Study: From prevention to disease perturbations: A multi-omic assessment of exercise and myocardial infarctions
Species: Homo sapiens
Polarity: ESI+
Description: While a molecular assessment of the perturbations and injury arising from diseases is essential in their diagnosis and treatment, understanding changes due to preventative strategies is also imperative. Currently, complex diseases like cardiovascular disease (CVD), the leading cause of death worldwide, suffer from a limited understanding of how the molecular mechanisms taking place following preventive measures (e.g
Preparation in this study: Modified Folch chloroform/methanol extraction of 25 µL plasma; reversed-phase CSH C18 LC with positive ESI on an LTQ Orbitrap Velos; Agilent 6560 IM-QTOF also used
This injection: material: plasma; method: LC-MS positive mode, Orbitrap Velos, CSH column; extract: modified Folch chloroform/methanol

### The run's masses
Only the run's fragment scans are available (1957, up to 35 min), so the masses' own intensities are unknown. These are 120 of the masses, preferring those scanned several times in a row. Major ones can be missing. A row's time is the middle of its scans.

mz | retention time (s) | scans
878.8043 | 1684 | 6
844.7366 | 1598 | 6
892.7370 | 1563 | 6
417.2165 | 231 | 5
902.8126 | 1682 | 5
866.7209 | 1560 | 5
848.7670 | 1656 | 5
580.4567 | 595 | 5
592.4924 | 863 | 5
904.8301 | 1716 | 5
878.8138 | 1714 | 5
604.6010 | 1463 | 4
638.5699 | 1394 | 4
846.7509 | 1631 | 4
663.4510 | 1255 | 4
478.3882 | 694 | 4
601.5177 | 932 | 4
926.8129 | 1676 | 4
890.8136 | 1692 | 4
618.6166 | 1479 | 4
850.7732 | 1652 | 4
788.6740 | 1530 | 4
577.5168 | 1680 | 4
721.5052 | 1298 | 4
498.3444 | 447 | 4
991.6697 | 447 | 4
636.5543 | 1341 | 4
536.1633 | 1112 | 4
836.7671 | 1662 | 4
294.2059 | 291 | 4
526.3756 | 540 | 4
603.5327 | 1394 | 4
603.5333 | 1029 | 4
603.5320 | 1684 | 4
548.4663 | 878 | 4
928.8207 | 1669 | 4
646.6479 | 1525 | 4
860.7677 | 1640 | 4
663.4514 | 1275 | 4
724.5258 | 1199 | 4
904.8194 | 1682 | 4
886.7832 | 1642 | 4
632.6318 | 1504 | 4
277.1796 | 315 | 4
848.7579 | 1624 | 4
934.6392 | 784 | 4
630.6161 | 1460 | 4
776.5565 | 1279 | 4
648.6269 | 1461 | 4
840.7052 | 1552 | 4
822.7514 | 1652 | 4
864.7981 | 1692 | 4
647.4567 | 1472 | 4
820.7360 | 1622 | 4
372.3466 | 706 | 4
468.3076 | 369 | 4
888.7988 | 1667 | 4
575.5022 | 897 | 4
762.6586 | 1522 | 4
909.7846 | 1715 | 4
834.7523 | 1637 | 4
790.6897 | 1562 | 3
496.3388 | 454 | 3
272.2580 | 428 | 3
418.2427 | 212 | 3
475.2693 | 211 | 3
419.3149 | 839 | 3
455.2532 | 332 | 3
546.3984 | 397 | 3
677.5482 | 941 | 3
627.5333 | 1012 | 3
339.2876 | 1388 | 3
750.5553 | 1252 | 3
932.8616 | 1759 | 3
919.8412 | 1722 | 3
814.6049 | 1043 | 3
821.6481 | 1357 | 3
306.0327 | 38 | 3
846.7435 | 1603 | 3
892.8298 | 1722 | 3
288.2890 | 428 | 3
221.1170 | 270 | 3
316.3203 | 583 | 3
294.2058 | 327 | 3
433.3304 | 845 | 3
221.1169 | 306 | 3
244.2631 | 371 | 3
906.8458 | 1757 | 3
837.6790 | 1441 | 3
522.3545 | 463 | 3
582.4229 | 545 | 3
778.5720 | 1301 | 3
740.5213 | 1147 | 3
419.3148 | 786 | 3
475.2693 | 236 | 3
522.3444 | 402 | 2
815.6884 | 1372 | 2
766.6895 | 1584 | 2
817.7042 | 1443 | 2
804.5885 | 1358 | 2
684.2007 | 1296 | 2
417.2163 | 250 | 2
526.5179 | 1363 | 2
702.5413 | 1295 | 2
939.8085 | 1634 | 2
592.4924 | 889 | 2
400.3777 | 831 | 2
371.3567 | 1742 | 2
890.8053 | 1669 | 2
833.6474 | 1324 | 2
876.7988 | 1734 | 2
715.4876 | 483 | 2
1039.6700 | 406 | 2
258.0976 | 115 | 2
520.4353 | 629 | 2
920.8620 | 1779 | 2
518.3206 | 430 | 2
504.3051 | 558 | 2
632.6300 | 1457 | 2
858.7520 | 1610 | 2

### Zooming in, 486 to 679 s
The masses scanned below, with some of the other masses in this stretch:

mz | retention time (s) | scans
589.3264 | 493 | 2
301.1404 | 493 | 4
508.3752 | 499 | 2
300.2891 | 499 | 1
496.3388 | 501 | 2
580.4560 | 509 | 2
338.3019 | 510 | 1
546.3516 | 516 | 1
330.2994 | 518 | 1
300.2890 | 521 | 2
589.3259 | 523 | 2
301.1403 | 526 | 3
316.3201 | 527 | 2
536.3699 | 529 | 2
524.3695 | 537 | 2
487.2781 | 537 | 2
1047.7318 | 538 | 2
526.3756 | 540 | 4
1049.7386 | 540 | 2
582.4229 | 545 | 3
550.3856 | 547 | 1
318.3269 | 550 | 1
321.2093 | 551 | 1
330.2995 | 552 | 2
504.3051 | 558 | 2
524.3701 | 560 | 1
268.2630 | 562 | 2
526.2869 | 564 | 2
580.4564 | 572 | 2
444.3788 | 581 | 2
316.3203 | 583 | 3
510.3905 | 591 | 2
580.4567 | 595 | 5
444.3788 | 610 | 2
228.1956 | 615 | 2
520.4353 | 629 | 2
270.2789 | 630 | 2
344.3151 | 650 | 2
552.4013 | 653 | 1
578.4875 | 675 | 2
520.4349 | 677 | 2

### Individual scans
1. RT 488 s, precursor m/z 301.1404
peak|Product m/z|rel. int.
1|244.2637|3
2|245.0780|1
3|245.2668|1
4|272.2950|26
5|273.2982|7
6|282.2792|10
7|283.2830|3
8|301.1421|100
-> The ion is C16H22NaO4+. Another ion of the same compound would help confirm this.

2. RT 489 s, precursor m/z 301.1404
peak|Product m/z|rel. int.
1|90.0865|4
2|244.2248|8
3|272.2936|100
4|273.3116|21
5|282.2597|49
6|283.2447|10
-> Best ion formula, uncertain: C16H22NaO4+. Another ion of the same compound would help confirm this. Much of the strong signal is not assigned to this ion.

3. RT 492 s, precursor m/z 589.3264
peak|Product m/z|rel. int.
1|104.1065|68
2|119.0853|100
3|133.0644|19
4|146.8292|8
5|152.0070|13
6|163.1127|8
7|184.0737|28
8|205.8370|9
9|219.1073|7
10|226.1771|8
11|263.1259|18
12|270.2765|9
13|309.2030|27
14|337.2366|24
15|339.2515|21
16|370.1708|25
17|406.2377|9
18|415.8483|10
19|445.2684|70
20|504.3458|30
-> By mass alone: 119.0853 C9H11+, 104.1065 C5H14NO+. Commonly read as 104.1065 (choline), though other structures fit.

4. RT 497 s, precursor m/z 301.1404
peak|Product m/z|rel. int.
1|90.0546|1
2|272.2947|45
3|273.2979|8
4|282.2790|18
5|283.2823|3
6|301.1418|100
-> The ion is C16H22NaO4+. Another ion of the same compound would help confirm this.

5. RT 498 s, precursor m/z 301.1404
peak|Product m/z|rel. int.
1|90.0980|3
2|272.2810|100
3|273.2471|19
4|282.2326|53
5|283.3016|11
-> Best ion formula, uncertain: C16H22NaO4+. Much of the strong signal is not assigned to this ion.

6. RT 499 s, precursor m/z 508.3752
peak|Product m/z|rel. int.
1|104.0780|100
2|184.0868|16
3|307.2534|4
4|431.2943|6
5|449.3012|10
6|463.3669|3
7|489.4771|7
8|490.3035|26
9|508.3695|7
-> Best ion formula, uncertain: C26H55NO6P+. A better scan would help confirm this. Much of the strong signal is not assigned to this ion.

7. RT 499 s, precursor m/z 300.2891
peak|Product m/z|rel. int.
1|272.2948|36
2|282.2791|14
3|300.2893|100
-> C18H38NO2+; most likely C18H37NO2 as [M+H]+. No structure assigned.
Peaks:
300.2893 C18H38NO2+ (precursor)
282.2791 C18H36NO+ loss of H2O
272.2948 C17H38NO+ loss of CO

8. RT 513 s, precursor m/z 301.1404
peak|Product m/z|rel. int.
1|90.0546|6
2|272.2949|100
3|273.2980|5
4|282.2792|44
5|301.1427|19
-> The ion is C16H22NaO4+. Another ion of the same compound would help confirm this.

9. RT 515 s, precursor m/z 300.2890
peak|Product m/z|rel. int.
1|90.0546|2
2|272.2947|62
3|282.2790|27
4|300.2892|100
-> C18H38NO2+; most likely C18H37NO2 as [M+H]+. No structure assigned.
Peaks:
300.2892 C18H38NO2+ (precursor)
282.2790 C18H36NO+ loss of H2O
272.2947 C17H38NO+ loss of CO

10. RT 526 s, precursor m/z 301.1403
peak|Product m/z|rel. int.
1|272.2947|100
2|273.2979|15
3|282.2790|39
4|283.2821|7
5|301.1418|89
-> The ion is C16H22NaO4+. Another ion of the same compound would help confirm this.

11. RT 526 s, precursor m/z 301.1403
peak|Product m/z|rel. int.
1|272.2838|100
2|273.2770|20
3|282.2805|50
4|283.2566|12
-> Best ion formula, uncertain: C16H22NaO4+. Much of the strong signal is not assigned to this ion.

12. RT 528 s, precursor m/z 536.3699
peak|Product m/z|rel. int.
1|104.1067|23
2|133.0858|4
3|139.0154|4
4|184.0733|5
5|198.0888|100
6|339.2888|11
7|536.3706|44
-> The ion is C27H55NO7P+. Class: Glycerophospholipids.
Candidates for C27H55NO7P [M]+, with the chance of each:
0.47 CCCCCCCCC=CCCCCCCCC(=O)OCC(O)COP(=O)(OC)OCC[N+](C)(C)C
0.05 CCCCCCCCC=CCCCCCCCC(=O)OC(CO)COP(=O)(OC)OCC[N+](C)(C)C (in silico)
0.48 none of these
Peaks:
536.3706 C27H55NO7P+ (precursor)
339.2888 C21H39O3+
198.0888 C6H17NO4P+
184.0733 C5H15NO4P+
104.1067 C5H14NO+

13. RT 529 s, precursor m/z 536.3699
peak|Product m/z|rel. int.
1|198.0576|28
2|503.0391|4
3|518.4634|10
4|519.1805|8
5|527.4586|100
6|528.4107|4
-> Best ion formula, uncertain: C27H55NO7P+. Much of the strong signal is not assigned to this ion.

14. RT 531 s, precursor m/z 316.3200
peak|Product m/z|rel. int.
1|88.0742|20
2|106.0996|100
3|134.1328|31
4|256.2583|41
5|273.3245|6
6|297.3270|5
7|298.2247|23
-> Best ion formula, uncertain: C19H42NO2+.

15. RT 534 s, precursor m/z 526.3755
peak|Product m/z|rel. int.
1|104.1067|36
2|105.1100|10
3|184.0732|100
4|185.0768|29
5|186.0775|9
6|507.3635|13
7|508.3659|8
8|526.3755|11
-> The ion is C26H55NO7P+. Class: Glycerophospholipids. The selected precursor is its M+2 isotope peak.

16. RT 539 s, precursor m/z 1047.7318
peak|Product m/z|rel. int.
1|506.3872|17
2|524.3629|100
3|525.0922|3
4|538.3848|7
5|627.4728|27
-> The ion is C52H109N2O14P2+. Much of the strong signal is not assigned to this ion.

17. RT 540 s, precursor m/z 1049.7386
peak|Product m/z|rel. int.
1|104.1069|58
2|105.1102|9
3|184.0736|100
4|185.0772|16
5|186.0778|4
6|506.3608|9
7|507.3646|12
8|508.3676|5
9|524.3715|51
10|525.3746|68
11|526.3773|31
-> The ion is C52H109N2O14P2+. The selected precursor is its M+2 isotope peak.

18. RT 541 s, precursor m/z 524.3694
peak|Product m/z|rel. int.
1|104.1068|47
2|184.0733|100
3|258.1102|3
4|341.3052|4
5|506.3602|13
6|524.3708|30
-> Level 3: LPC 18:0 | C26H54NO7P | [M+H]+.
Peaks:
524.3708 C26H55NO7P+ (precursor)
506.3602 C26H53NO6P+ loss of H2O
184.0733 C5H15NO4P+
104.1068 C5H14NO+

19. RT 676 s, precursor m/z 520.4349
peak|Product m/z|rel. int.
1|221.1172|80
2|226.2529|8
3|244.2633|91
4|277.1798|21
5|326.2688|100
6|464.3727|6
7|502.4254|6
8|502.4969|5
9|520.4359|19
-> Formula only (level 4): ion C32H58NO4+; adduct uncertain.
Peaks:
520.4359 C32H58NO4+ (precursor)
502.4254 C32H56NO3+ loss of H2O
464.3727 C28H50NO4+ loss of C4H8
326.2688 C19H36NO3+
277.1798 C17H25O3+
244.2633 C15H34NO+
226.2529 C15H32N+
221.1172 C13H17O3+

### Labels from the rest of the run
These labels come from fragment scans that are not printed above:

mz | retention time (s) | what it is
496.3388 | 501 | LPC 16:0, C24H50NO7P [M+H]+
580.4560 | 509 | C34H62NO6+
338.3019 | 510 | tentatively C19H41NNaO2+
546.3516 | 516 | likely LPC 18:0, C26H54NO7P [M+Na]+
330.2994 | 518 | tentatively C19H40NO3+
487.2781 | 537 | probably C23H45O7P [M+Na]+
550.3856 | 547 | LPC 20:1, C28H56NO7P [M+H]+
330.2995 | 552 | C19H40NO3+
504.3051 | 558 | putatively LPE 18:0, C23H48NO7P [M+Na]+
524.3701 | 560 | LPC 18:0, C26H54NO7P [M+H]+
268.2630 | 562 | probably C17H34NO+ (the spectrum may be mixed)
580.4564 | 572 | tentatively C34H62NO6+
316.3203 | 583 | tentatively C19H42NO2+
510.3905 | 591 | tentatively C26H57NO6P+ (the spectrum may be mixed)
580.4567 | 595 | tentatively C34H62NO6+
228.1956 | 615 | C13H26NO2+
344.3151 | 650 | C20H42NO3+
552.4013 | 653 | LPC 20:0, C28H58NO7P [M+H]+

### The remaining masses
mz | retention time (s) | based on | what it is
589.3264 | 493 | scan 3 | no label
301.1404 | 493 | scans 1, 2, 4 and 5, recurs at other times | probably C16H22NaO4+ (perhaps background, or a peak's tail)
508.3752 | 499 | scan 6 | tentatively C26H55NO6P+ (the spectrum may be mixed)
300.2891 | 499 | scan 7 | probably C18H37NO2 [M+H]+
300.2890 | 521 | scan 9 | probably C18H37NO2 [M+H]+
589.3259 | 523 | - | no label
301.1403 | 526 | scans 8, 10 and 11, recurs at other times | probably C16H22NaO4+ (perhaps background, or a peak's tail)
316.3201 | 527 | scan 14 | tentatively C19H42NO2+
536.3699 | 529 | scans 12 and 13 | C27H55NO7P+
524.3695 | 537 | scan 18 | LPC 18:0, C26H54NO7P [M+H]+
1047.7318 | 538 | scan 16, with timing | probably [2M+H]+ of the molecule that gives 524.3695 (LPC 18:0)
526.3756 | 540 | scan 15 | perhaps an isotope peak of C26H55NO7P+
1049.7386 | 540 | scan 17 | perhaps an isotope peak of C52H109N2O14P2+
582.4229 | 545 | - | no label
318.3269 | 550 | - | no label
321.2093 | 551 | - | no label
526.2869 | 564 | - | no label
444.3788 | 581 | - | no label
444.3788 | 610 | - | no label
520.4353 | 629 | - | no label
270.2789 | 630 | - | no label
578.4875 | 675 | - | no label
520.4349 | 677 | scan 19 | C32H58NO4+

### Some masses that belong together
- At 537 s, 2 masses probably come from one molecule, LPC 18:0 (C26H54NO7P): 524.3695 [M+H]+ and 1047.7318 [2M+H]+.